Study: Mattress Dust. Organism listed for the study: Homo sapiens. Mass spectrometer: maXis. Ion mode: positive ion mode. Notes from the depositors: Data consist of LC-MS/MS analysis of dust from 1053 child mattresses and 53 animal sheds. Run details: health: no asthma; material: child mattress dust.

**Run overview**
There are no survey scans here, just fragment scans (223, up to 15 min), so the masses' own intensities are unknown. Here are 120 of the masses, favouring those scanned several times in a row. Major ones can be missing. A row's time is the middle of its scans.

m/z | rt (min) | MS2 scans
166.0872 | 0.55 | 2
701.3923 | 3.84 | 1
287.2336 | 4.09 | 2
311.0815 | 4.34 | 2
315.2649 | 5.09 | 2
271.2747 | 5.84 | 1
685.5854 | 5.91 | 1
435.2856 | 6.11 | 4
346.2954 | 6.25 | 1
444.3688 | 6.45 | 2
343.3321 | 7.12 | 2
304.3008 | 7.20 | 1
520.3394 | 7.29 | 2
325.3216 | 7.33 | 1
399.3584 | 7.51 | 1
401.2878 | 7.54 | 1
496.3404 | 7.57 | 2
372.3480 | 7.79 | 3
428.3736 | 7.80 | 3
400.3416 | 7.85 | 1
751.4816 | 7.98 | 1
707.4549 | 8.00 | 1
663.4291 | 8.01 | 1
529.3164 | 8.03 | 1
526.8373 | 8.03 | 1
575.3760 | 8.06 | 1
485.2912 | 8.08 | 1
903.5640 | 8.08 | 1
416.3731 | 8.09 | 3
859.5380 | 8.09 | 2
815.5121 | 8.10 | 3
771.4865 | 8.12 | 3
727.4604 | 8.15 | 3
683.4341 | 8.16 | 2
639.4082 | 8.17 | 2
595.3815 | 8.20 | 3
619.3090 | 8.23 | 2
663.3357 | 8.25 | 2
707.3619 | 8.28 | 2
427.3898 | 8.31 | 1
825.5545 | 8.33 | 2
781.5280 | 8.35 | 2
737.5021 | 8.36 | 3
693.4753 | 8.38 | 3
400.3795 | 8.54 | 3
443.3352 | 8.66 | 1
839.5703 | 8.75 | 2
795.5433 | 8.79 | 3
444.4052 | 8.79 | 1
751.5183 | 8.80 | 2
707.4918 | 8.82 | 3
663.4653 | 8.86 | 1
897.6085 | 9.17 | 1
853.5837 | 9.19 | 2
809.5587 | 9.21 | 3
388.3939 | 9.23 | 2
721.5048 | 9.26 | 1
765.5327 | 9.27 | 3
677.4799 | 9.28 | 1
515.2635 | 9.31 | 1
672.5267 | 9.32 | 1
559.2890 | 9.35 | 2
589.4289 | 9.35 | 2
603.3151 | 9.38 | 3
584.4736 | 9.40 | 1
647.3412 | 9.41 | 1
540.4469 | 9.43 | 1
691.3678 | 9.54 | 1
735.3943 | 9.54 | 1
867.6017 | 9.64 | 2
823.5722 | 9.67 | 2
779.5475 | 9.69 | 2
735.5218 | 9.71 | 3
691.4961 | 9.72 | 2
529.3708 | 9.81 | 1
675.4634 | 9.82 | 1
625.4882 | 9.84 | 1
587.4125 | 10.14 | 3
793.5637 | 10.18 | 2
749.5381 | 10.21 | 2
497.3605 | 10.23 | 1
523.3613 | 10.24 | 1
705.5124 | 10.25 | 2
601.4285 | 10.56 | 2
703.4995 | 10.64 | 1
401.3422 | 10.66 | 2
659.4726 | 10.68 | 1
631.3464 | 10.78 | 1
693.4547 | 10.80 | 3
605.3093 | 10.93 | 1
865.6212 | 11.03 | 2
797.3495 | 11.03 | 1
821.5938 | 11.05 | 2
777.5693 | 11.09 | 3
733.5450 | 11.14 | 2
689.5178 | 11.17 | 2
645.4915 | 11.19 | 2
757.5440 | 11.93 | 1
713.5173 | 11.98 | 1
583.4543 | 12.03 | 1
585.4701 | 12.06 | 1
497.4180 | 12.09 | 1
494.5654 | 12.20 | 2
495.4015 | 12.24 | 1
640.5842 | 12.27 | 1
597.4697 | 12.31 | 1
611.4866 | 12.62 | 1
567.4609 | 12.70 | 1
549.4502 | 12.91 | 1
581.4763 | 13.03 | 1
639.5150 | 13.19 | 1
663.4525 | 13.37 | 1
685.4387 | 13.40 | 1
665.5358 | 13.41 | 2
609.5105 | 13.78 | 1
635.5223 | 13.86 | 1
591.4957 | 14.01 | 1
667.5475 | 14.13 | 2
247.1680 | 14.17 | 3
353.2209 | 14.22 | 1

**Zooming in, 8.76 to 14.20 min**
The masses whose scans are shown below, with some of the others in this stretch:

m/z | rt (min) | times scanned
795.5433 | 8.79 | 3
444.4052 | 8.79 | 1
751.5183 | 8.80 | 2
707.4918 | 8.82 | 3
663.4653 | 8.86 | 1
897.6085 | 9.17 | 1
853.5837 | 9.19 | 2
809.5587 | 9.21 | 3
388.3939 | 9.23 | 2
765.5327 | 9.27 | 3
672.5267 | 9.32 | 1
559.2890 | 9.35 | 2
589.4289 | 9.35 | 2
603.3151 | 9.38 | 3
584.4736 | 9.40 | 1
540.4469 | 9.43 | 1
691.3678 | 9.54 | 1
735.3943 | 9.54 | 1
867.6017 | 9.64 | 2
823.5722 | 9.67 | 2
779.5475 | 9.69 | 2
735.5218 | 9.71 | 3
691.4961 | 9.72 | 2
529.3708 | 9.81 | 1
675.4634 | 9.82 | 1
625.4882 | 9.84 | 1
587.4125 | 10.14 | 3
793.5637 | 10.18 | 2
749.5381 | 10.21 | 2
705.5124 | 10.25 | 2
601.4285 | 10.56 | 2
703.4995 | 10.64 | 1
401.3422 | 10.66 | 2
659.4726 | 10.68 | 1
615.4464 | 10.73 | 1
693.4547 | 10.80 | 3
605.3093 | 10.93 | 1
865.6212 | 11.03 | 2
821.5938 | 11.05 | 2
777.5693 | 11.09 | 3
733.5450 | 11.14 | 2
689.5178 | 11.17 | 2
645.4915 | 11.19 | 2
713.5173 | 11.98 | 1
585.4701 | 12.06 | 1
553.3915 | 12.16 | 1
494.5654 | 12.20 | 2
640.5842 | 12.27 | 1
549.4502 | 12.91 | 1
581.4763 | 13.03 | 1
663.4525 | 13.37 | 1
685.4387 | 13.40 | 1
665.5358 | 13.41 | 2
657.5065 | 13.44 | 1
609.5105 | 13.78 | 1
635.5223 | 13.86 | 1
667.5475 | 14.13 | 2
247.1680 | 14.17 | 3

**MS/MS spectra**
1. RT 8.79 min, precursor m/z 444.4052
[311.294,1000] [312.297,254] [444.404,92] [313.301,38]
Ion formula probably C26H54NO4+.
Structure candidates for C26H54NO4 [M]+, most likely first:
  CCCCCCCCCCCCCCCCCC(=O)OCC[N+](C)(C)CCOCCO (in silico) (0.11)
  none of these (0.89)
Annotated peaks:
  444.404: precursor
  311.294: C20H39O2+

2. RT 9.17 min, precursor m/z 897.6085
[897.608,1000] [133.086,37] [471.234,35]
Ion C44H90NaO16+, likely [M+Na]+ of C44H90O16; structure open. Another ion of the same compound would help confirm this.
Annotated peaks:
  897.608: precursor
  133.086: C6H13O3+

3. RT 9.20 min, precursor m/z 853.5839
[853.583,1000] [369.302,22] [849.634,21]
Ion C42H86NaO15+, likely [M+Na]+ of C42H86O15; structure open. Another ion of the same compound would help confirm this.
Annotated peaks:
  853.583: precursor
  369.302: C22H41O4+

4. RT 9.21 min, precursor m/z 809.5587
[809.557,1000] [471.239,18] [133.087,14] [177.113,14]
Ion C40H82NaO14+, likely [M+Na]+ of C40H82O14; structure open. Another ion of the same compound would help confirm this.
Annotated peaks:
  809.557: precursor
  471.239: C20H39O12+
  177.113: C8H17O4+
  133.087: C6H13O3+

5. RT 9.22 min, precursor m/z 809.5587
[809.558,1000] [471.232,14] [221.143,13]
Composition C40H82NaO14+; not identified further. Another ion of the same compound would help confirm this.

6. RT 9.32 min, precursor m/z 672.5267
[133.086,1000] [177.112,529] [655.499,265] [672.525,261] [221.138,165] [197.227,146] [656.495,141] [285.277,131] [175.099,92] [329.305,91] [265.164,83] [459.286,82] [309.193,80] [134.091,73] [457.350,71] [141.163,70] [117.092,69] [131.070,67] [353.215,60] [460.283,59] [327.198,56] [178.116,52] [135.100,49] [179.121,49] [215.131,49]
Tentatively CCCCCCCCCCCCCCOCCOCCOCCOCCOCCOCCOCCOCCOCCOCCO or a related isomer (C34H70O11, [M+NH4]+).
Annotated peaks:
  672.525: precursor
  656.495: C33H70NO11+
  655.499: C34H71O11+
  353.215: C16H33O8+
  329.305: C20H41O3+
  309.193: C14H29O7+
  285.277: C18H37O2+
  265.164: C12H25O6+
  221.138: C10H21O5+
  197.227: C14H29+
  177.112: C8H17O4+
  141.163: C10H21+
  135.100: C6H15O3+
  133.086: C6H13O3+
  131.070: C6H11O3+
  117.092: C6H13O2+

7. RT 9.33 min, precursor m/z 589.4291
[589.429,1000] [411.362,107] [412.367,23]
Ion formula probably C32H61O9+. This scan alone may not settle the call.
Structure candidates for C32H60O9 [M+H]+, most likely first:
  C=C(C)C(=O)OCCOCCOCCOCCOCCOCCOC(=O)CCCCCCCCCCCCCCC (0.17)
  none of these (0.83)
Annotated peaks:
  589.429: precursor
  411.362: C29H47O+

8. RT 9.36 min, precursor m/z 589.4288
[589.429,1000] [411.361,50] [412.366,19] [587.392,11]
Ion formula probably C32H61O9+. This scan alone may not settle the call.
Structure candidates for C32H60O9 [M+H]+, most likely first:
  C=C(C)C(=O)OCCOCCOCCOCCOCCOCCOC(=O)CCCCCCCCCCCCCCC (0.17)
  none of these (0.83)
Annotated peaks:
  589.429: precursor
  411.361: C29H47O+

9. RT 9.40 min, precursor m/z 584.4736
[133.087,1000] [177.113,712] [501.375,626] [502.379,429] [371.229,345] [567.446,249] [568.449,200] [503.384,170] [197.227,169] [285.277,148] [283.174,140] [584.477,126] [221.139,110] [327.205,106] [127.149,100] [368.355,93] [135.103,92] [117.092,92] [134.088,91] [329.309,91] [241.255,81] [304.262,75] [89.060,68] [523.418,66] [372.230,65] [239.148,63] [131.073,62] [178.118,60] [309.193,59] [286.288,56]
Tentatively CCCCCCCCCCCCCCOCCOCCOCCOCCOCCOCCOCCOCCO or a related isomer (C30H62O9, [M+NH4]+). Class: Organooxygen compounds.
Structure candidates for C30H62O9 [M+NH4]+, most likely first:
  CCCCCCCCCCCCCCOCCOCCOCCOCCOCCOCCOCCOCCO (0.41)
  none of these (0.59)
Annotated peaks:
  584.477: precursor
  567.446: C30H63O9+
  523.418: C28H59O8+
  371.229: C16H35O9+
  304.262: C20H34NO+
  285.277: C18H37O2+
  283.174: C12H27O7+
  239.148: C10H23O6+
  221.139: C10H21O5+
  197.227: C14H29+
  177.113: C8H17O4+
  135.103: C6H15O3+
  133.087: C6H13O3+
  127.149: C9H19+
  117.092: C6H13O2+
  89.060: C4H9O2+

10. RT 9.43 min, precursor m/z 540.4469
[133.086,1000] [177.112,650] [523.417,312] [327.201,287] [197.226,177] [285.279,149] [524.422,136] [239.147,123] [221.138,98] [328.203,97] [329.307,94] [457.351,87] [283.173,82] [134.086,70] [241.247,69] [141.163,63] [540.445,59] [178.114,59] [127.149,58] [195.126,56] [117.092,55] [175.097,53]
Ion C28H62NO8+, likely [M+NH4]+ of C28H58O8; structure open. Class: Organooxygen compounds. This scan alone may not settle the call.
Structure candidates for C28H58O8 [M+NH4]+, most likely first:
  CCCCCCCCCCCCCCOCCOCCOCCOCCOCCOCCOCCO (0.36)
  none of these (0.64)
Annotated peaks:
  540.445: precursor
  523.417: C28H59O8+
  327.201: C14H31O8+
  285.279: C18H37O2+
  283.173: C12H27O7+
  239.147: C10H23O6+
  197.226: C14H29+
  175.097: C8H15O4+
  141.163: C10H21+
  127.149: C9H19+
  117.092: C6H13O2+

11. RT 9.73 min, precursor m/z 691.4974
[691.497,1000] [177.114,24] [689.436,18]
Ion C35H72NaO11+, likely [M+Na]+ of C35H72O11; structure open. Another ion of the same compound would help confirm this.
Annotated peaks:
  691.497: precursor
  177.114: C8H17O4+

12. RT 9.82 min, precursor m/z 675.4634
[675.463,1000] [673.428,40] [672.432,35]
Composition C34H68NaO11+; not identified further. Another ion of the same compound would help confirm this.

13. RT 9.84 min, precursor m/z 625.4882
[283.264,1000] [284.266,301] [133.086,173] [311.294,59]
Tentatively CCCCCCCCCCCCCCCOCCOCCOCCOCCOCCOCCOCCOCCOCCO or a related isomer (C33H68O10, [M+H]+).
Annotated peaks:
  311.294: C20H39O2+
  283.264: C18H35O2+
  133.086: C6H13O3+

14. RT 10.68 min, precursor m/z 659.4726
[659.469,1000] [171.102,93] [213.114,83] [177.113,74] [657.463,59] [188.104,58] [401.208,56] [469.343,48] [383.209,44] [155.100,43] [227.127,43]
Ion C34H68NaO10+, likely [M+Na]+ of C34H68O10; structure open. This scan alone may not settle the call.
Structure candidates for C34H68O10 [M+Na]+, most likely first:
  CCCCCCCCCCCCCCCCCC(=O)OCCOCCOCCOCCOCCOCCOCCOCCO (0.35)
  CC(C)CCCCCCCCCCCCCCC(=O)OCCOCCOCCOCCOCCOCCOCCOCCO (0.08)
  none of these (0.57)
Annotated peaks:
  213.114: C11H17O4+
  171.102: C9H15O3+

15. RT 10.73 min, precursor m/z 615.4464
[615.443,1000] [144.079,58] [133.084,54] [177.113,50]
Tentatively CCCCCCCCCCCCCCCCCC(=O)OCCOCCOCCOCCOCCOCCOCCO or a related isomer (C32H64O9, [M+Na]+). Another ion of the same compound would help confirm this.

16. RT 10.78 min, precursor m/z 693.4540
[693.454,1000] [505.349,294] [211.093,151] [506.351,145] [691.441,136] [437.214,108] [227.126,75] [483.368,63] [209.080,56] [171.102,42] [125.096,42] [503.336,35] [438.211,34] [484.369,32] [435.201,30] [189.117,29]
Ion formula probably C37H66NaO10+.
Annotated peaks:
  693.454: precursor
  503.336: C28H48NaO6+
  437.214: C21H34NaO8+
  435.201: C21H32NaO8+
  211.093: C9H16NaO4+
  171.102: C9H15O3+
  125.096: C8H13O+

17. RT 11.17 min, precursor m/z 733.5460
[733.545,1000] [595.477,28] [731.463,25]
Ion C38H78NaO11+, likely [M+Na]+ of C38H78O11; structure open. This scan alone may not settle the call.
Structure candidates for C38H78O11 [M+Na]+, most likely first:
  CCCCCCCCCCCCCCCCCCOCCOCCOCCOCCOCCOCCOCCOCCOCCOCCO (0.38)
  CCCCCCCCCCCCOCC(C)OCC(C)OCC(C)OCC(C)OCC(C)OCC(C)OCCOCCOCCOCCO (0.04)
  CCCCCCCCCCCCCOCC(C)OCC(C)OCC(C)OCC(C)OCC(C)OCCOCCOCCOCCOCCO (0.03)
  none of these (0.55)
Annotated peaks:
  733.545: precursor
  595.477: C32H67O9+

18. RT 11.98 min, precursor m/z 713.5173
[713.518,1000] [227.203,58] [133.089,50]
Ion C38H74NaO10+, likely [M+Na]+ of C38H74O10; structure open. Another ion of the same compound would help confirm this.
Annotated peaks:
  713.518: precursor
  227.203: C14H27O2+

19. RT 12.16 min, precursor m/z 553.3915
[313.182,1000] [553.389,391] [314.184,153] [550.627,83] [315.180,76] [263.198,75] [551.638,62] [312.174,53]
Ion C30H58NaO5S+, likely [M+Na]+ of C30H58O5S; structure open.
Structure candidates for C30H58O5S [M+Na]+, most likely first:
  Didodecyl 3,3'-sulphinylbispropionate, CCCCCCCCCCCCOC(=O)CC[S+]([O-])CCC(=O)OCCCCCCCCCCCC (0.37)
  none of these (0.63)

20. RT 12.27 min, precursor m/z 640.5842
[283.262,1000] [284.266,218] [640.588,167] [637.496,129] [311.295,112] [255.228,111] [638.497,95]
Ion formula probably C39H78NO5+.
Annotated peaks:
  640.588: precursor
  311.295: C20H39O2+
  283.262: C18H35O2+

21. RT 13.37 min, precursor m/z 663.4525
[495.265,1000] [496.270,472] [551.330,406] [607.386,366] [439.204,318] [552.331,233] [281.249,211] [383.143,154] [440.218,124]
Tentative: Tris(2,4-di-tert-butylphenyl)phosphate (C42H63O4P, [M+H]+), CC(C)(C)c1ccc(OP(=O)(Oc2ccc(C(C)(C)C)cc2C(C)(C)C)Oc2ccc(C(C)(C)C)cc2C(C)(C)C)c(C(C)(C)C)c1, or a close isomer.
Annotated peaks:
  607.386: C38H56O4P+
  551.330: C34H48O4P+
  495.265: C30H40O4P+
  439.204: C26H32O4P+
  383.143: C22H24O4P+

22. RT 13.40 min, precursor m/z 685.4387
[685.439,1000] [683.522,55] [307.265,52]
Appears at about the same time as scan 21, and the two masses fit one molecule, C42H63O4P, as [M+H]+ there and [M+Na]+ here. That would make the ion C42H63NaO4P+.

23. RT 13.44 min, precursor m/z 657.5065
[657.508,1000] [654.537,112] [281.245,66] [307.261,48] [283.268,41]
Ion formula probably C39H70NaO6+.

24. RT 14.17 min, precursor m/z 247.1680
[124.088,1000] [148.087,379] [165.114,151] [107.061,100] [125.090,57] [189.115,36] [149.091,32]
Ion formula probably C12H19N6+.
Annotated peaks:
  165.114: C8H13N4+
  148.087: C8H10N3+
  124.088: C6H10N3+
  107.061: C6H7N2+

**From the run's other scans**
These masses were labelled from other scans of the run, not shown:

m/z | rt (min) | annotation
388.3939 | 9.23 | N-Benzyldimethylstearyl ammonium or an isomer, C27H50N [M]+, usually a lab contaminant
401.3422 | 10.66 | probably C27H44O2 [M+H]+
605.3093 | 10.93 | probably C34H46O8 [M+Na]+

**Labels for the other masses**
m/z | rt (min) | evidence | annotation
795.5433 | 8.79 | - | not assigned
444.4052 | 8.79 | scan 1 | tentatively C26H54NO4+
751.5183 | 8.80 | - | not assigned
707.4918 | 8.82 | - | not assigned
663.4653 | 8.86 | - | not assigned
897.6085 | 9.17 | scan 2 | probably C44H90O16 [M+Na]+, in a PEG-type series, so probably a contaminant
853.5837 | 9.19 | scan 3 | probably C42H86O15 [M+Na]+, in a PEG-type series, so probably a contaminant
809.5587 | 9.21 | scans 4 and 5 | probably C40H82O14 [M+Na]+, in a PEG-type series, so probably a contaminant
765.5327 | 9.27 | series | probably a PEG-type polymer or detergent, one of a series with steps of C2H4O
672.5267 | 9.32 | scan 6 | tentatively CCCCCCCCCCCCCCOCCOCCOCCOCCOCCOCCOCCOCCOCCOCCO or an isomer, C34H70O11 [M+NH4]+, usually a lab contaminant
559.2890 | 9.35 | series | probably a PEG-type polymer or detergent, one of a series with steps of C2H4O
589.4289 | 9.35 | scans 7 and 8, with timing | tentatively C32H61O9+, though it may just be [M+Na]+ of the molecule that gives 584.4736 (tentatively CCCCCCCCCCCCCCOCCOCCOCCOCCOCCOCCOCCOCCO or an isomer), usually a lab contaminant
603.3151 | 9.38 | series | probably a PEG-type polymer or detergent, one of a series with steps of C2H4O
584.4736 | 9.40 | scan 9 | tentatively CCCCCCCCCCCCCCOCCOCCOCCOCCOCCOCCOCCOCCO or an isomer, C30H62O9 [M+NH4]+, usually a lab contaminant
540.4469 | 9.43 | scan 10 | probably C28H58O8 [M+NH4]+
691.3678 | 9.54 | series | probably a PEG-type polymer or detergent, one of a series with steps of C2H4O
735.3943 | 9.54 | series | probably a PEG-type polymer or detergent, one of a series with steps of C2H4O
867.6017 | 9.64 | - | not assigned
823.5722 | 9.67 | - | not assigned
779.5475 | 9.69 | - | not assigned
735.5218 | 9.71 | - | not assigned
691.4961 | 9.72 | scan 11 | probably C35H72O11 [M+Na]+
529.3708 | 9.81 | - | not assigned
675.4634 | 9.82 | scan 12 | probably C34H68NaO11+
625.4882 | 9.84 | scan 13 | tentatively CCCCCCCCCCCCCCCOCCOCCOCCOCCOCCOCCOCCOCCOCCO or an isomer, C33H68O10 [M+H]+, usually a lab contaminant
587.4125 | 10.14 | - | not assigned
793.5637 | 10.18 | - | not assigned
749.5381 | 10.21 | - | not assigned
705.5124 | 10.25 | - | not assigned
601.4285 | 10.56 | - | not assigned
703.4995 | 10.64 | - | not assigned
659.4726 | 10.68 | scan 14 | probably C34H68O10 [M+Na]+
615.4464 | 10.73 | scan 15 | tentatively CCCCCCCCCCCCCCCCCC(=O)OCCOCCOCCOCCOCCOCCOCCO or an isomer, C32H64O9 [M+Na]+, usually a lab contaminant
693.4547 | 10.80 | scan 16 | tentatively C37H66NaO10+
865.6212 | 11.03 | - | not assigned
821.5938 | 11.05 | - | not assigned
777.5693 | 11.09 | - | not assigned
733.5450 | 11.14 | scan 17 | probably C38H78O11 [M+Na]+
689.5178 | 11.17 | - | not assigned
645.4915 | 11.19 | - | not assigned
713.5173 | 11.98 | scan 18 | probably C38H74O10 [M+Na]+
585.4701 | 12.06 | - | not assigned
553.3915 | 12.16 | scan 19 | probably C30H58O5S [M+Na]+
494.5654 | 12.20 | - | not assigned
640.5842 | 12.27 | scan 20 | tentatively C39H78NO5+
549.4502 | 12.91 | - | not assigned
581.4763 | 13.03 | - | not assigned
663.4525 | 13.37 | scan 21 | tentatively Tris(2,4-di-tert-butylphenyl)phosphate or an isomer, C42H63O4P [M+H]+, usually a lab contaminant
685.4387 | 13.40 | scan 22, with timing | probably [M+Na]+ of the molecule that gives 663.4525 (tentatively Tris(2,4-di-tert-butylphenyl)phosphate or an isomer), usually a lab contaminant
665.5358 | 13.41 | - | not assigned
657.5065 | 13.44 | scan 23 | tentatively C39H70NaO6+
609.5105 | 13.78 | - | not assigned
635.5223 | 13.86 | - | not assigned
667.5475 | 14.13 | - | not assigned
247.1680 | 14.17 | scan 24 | tentatively C12H19N6+

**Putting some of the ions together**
- At 13.37 min, 2 masses probably come from one molecule, tentatively Tris(2,4-di-tert-butylphenyl)phosphate or an isomer (C42H63O4P), usually a lab contaminant: 663.4525 [M+H]+ and 685.4387 [M+Na]+.